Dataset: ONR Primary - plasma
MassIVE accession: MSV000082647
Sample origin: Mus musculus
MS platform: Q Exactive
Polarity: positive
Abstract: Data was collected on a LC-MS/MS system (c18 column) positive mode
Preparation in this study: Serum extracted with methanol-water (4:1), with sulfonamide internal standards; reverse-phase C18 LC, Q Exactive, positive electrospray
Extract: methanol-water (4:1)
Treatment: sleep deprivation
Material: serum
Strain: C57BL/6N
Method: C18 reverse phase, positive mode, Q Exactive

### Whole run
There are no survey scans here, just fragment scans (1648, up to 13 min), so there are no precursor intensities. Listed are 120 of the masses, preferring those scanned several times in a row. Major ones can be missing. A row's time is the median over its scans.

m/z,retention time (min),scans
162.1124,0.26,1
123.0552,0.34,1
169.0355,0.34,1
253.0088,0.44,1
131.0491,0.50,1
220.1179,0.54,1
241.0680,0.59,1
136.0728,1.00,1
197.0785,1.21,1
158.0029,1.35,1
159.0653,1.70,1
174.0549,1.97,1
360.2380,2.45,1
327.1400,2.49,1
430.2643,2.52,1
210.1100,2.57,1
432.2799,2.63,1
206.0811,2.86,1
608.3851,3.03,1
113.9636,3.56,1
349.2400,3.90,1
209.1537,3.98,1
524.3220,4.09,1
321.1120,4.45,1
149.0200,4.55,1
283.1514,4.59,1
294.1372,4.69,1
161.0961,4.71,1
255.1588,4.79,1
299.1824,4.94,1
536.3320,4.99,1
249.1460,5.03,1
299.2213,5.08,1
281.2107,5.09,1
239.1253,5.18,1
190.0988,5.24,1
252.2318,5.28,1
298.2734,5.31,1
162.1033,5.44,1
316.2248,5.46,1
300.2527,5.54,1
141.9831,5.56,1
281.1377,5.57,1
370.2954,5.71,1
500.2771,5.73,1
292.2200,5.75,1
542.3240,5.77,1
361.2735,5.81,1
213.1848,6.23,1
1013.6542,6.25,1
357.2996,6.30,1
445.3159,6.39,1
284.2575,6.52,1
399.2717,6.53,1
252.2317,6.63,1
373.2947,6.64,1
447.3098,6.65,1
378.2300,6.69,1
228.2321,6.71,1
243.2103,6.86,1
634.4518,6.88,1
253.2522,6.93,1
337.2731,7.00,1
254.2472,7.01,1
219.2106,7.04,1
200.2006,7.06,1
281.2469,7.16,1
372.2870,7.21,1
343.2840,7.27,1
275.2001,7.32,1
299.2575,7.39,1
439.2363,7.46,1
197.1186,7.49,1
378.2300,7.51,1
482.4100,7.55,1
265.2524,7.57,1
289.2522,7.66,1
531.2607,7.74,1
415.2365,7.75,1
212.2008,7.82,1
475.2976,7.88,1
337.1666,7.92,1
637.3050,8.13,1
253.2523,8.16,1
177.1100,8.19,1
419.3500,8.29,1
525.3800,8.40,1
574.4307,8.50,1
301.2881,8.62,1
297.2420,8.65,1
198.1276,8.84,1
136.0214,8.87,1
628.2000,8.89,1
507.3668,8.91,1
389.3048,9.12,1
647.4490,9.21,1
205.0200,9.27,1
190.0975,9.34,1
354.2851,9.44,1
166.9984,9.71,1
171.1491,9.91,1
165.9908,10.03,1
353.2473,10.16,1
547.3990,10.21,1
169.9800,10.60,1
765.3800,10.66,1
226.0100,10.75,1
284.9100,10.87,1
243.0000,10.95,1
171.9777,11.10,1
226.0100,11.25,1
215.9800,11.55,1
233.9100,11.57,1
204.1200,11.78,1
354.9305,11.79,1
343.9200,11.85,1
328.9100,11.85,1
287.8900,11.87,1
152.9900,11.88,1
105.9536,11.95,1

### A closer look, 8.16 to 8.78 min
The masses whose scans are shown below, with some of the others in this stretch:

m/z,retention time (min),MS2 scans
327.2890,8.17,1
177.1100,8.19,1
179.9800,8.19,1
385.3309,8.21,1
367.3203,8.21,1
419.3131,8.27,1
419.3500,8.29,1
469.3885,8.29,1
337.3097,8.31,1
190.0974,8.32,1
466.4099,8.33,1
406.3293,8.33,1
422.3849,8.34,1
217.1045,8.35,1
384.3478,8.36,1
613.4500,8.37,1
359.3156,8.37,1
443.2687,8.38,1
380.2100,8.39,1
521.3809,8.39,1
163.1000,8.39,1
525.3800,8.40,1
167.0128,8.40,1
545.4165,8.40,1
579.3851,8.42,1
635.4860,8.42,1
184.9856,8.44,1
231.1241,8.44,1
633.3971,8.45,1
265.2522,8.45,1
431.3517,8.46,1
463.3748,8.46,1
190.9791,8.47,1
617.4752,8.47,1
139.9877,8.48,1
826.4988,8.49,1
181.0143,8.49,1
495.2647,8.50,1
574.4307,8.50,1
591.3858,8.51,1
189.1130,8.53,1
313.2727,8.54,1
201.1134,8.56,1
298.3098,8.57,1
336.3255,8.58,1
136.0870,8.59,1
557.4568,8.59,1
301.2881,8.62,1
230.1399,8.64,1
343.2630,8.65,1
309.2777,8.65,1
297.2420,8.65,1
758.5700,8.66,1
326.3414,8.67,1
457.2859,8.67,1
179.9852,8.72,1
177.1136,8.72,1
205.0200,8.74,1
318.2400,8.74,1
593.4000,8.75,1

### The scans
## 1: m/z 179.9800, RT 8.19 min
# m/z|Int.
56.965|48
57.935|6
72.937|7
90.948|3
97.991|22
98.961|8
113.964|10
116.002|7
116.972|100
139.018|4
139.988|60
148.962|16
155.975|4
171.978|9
Reads as inorganic or metal-containing ion.

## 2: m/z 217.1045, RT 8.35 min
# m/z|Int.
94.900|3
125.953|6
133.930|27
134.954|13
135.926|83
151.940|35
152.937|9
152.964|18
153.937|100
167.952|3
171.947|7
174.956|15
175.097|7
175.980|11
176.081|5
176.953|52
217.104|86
Reads as inorganic or metal-containing ion. This scan alone may not settle the call.

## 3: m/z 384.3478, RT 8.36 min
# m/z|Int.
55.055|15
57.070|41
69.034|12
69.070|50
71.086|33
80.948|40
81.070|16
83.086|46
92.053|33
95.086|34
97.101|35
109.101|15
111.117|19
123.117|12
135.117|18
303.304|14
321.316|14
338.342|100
Likely formula C23H45NO3 ([M+H]+, ion C23H46NO3+).
Peak assignments: 55.055 C4H7+ | 57.070 C4H9+ | 69.034 C4H5O+ | 69.070 C5H9+ | 71.086 C5H11+ | 81.070 C6H9+ | 83.086 C6H11+ | 95.086 C7H11+ | 97.101 C7H13+ | 109.101 C8H13+ | 111.117 C8H15+ | 123.117 C9H15+ | 135.117 C10H15+ | 303.304 C22H39+ | 321.316 C22H41O+ | 338.342 C22H44NO+

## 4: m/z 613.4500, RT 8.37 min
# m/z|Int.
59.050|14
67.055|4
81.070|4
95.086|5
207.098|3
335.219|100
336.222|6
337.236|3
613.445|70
Low-mass fragments fit 95.086 C7H11+, 59.050 C3H7O+.

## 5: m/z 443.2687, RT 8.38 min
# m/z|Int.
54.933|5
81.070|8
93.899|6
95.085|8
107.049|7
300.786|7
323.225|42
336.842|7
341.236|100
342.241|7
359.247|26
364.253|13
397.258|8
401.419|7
Low-mass fragments fit 107.049 C7H7O+, 95.085 C7H11+, 81.070 C6H9+.

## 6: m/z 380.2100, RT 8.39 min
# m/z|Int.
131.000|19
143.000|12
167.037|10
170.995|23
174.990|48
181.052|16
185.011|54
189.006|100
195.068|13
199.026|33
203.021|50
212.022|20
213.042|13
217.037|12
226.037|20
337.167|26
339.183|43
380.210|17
Reads as metal adduct ion.

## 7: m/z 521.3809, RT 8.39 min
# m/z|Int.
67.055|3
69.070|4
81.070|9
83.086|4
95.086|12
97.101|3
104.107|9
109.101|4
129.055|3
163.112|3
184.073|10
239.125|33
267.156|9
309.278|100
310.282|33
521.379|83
Low-mass fragments fit 104.107 C5H14NO+, 95.086 C7H11+, 81.070 C6H9+.

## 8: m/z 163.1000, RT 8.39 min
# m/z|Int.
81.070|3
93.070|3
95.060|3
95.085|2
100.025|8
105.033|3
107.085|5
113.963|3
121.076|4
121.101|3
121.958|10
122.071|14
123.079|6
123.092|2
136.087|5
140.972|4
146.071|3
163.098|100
Low-mass fragments fit 121.101 C9H13+, 107.085 C8H11+, 95.085 C7H11+, 93.070 C7H9+.

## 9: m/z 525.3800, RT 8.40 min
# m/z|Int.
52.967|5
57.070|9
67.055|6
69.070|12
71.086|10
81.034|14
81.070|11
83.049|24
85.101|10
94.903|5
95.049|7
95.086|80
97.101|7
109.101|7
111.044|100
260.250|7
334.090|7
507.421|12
Low-mass fragments fit 111.044 C6H7O2+, 109.101 C8H13+, 97.101 C7H13+, 95.086 C7H11+, 95.049 C6H7O+, 85.101 C6H13+, 83.049 C5H7O+, 81.070 C6H9+, 81.034 C5H5O+, 71.086 C5H11+, 69.070 C5H9+, 67.055 C5H7+, 57.070 C4H9+. Formula candidates: C30H53O7+ 0.27.

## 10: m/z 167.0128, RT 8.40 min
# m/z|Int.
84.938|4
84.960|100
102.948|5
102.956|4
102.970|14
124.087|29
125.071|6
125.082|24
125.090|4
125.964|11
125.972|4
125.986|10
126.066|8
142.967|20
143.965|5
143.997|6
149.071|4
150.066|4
Reads as inorganic or metal-containing ion. This scan alone may not settle the call.

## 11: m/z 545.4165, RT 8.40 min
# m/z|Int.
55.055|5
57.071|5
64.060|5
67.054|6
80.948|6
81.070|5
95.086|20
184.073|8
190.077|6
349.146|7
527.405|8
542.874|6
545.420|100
Neutral losses: H2O to 527.405. Low-mass fragments fit 95.086 C7H11+, 81.070 C6H9+, 67.054 C5H7+, 57.071 C4H9+, 55.055 C4H7+.

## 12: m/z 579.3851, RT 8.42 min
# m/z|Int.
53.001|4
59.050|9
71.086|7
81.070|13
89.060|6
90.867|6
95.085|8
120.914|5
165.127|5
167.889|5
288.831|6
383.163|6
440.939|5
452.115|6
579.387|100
Ion formula probably C31H56NaO8+.
Peak assignments: 53.001 C3HO+ | 59.050 C3H7O+ | 71.086 C5H11+ | 81.070 C6H9+ | 95.085 C7H11+ | 165.127 C11H17O+ | 579.387 C31H56NaO8+ precursor

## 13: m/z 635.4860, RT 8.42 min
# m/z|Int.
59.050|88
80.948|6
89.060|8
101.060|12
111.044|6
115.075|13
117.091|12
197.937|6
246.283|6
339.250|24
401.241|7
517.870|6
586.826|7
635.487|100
Ion formula probably C36H68NaO7+.
Peak assignments: 59.050 C3H7O+ | 101.060 C5H9O2+ | 111.044 C6H7O2+ | 115.075 C6H11O2+ | 117.091 C6H13O2+ | 339.250 C18H36NaO4+ | 635.487 C36H68NaO7+ precursor

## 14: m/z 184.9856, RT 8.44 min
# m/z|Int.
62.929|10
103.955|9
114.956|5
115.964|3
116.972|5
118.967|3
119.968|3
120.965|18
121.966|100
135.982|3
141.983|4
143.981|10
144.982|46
Reads as inorganic or metal-containing ion.

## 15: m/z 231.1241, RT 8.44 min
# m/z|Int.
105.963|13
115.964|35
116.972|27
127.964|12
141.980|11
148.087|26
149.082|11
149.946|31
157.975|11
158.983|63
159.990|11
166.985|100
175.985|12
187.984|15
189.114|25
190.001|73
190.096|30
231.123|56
The ion is C12H15N4O+. This scan alone may not settle the call. Some main peaks are unassigned, so the spectrum may be mixed.

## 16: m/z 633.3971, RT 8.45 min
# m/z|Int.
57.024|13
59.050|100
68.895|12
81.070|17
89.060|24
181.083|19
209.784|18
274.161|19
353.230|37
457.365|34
Neutral losses: C6H8O6 to 457.365. Low-mass fragments fit 89.060 C4H9O2+, 81.070 C6H9+, 59.050 C3H7O+. Commonly read as 89.060 (polyethylene glycol unit), though other structures fit. Formula candidates: C34H58NaO9+ 0.43.

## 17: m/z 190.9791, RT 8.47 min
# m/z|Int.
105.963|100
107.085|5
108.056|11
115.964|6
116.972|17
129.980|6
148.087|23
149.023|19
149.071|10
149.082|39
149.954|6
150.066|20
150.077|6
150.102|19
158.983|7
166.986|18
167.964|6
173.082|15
Reads as inorganic or metal-containing ion. This scan alone may not settle the call.

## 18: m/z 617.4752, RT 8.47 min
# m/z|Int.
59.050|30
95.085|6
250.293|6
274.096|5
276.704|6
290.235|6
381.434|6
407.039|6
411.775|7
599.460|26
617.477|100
Low-mass fragments fit 95.085 C7H11+, 59.050 C3H7O+.

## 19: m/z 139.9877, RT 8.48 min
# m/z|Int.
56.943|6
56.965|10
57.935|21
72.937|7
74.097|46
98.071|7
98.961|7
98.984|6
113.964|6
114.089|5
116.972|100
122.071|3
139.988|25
Reads as inorganic or metal-containing ion. This scan alone may not settle the call.

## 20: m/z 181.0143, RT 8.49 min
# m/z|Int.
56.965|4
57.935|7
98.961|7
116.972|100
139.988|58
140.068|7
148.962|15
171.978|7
Reads as inorganic or metal-containing ion.

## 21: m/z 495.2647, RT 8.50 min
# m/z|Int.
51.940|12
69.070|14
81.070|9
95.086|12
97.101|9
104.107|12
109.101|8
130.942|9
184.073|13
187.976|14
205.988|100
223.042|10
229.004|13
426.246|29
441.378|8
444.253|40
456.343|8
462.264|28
Low-mass fragments fit 109.101 C8H13+, 104.107 C5H14NO+, 97.101 C7H13+, 95.086 C7H11+, 81.070 C6H9+, 69.070 C5H9+.

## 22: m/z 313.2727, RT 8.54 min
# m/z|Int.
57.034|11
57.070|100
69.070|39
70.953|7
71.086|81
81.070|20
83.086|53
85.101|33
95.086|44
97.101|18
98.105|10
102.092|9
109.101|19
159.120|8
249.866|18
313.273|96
A weak lead: MG 16:0, C19H38O4, [M+H-H2O]+.
Peak assignments: 57.034 C3H5O+ | 57.070 C4H9+ | 69.070 C5H9+ | 71.086 C5H11+ | 81.070 C6H9+ | 83.086 C6H11+ | 85.101 C6H13+ | 95.086 C7H11+ | 97.101 C7H13+ | 109.101 C8H13+ | 313.273 C19H37O3+ precursor

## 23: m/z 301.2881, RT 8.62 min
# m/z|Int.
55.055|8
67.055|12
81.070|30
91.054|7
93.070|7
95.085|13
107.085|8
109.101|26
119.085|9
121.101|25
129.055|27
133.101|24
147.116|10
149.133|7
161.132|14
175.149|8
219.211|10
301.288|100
Ion formula probably C22H37+. This scan alone may not settle the call.
Peak assignments: 55.055 C4H7+ | 67.055 C5H7+ | 81.070 C6H9+ | 91.054 C7H7+ | 93.070 C7H9+ | 95.085 C7H11+ | 107.085 C8H11+ | 109.101 C8H13+ | 119.085 C9H11+ | 121.101 C9H13+ | 133.101 C10H13+ | 147.116 C11H15+ | 149.133 C11H17+ | 161.132 C12H17+ | 175.149 C13H19+ | 219.211 C16H27+ | 301.288 C22H37+ precursor

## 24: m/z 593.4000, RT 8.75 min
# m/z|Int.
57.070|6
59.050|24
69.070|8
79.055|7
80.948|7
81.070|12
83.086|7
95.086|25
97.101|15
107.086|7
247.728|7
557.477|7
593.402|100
Low-mass fragments fit 107.086 C8H11+, 97.101 C7H13+, 95.086 C7H11+, 83.086 C6H11+, 81.070 C6H9+, 79.055 C6H7+, 69.070 C5H9+, 59.050 C3H7O+, 57.070 C4H9+. Formula candidates: C29H57N2O10+ 0.44; C41H53O3+ 0.11.

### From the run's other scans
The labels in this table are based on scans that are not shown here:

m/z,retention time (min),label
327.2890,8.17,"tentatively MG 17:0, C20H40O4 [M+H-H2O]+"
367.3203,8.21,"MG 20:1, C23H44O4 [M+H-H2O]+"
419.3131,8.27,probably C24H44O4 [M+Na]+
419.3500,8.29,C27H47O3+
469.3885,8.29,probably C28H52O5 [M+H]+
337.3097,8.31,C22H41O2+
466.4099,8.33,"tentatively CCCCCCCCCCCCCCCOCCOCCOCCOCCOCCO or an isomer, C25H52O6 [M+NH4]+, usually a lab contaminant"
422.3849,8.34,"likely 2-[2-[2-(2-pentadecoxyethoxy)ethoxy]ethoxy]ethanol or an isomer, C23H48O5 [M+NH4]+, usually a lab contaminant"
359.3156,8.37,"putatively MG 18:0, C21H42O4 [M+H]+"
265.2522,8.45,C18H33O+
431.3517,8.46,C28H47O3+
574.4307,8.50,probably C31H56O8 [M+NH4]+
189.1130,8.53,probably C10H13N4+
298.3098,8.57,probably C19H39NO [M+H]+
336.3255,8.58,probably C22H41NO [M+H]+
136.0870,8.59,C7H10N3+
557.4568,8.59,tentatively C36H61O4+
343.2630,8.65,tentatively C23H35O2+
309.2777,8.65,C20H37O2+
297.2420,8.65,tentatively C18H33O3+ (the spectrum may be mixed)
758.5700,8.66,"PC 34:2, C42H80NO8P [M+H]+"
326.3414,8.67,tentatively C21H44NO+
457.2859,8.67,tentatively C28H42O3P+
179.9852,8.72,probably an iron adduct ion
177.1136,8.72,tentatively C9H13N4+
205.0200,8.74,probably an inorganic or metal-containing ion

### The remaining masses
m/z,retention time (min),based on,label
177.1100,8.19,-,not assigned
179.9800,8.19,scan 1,probably an inorganic or metal-containing ion
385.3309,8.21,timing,probably [M+H]+ of the molecule that gives 367.3203 (MG 20:1)
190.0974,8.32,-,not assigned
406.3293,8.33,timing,probably [M+Na]+ of the molecule that gives 384.3478 (C23H45NO3)
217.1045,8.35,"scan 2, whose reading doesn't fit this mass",not assigned
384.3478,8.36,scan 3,probably C23H45NO3 [M+H]+
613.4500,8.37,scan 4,not assigned
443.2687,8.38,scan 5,not assigned
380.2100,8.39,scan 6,probably a metal adduct ion
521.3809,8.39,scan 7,not assigned
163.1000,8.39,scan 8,not assigned
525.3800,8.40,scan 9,not assigned
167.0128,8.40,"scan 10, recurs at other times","probably an inorganic or metal-containing ion (perhaps background, or a peak's tail)"
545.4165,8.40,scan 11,not assigned
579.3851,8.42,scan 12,tentatively C31H56NaO8+
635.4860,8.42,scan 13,tentatively C36H68NaO7+
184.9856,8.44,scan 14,probably an inorganic or metal-containing ion
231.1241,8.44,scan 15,probably C12H15N4O+ (the spectrum may be mixed)
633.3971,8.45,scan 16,not assigned
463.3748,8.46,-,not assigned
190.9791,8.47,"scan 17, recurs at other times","probably an inorganic or metal-containing ion (perhaps background, or a peak's tail)"
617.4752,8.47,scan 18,not assigned
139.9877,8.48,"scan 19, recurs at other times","probably an inorganic or metal-containing ion (perhaps background, or a peak's tail)"
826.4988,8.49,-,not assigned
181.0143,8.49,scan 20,probably an inorganic or metal-containing ion
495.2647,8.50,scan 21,not assigned
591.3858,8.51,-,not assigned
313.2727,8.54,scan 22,"tentatively MG 16:0, C19H38O4 [M+H-H2O]+"
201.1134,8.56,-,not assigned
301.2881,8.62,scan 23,tentatively C22H37+
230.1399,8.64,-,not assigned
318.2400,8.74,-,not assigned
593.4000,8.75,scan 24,not assigned

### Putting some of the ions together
- At 8.21 min, 2 masses probably come from one molecule, MG 20:1 (C23H44O4): 367.3203 [M+H-H2O]+ and 385.3309 [M+H]+.
- At 8.36 min, 2 masses probably come from one molecule, C23H45NO3: 384.3478 [M+H]+ and 406.3293 [M+Na]+.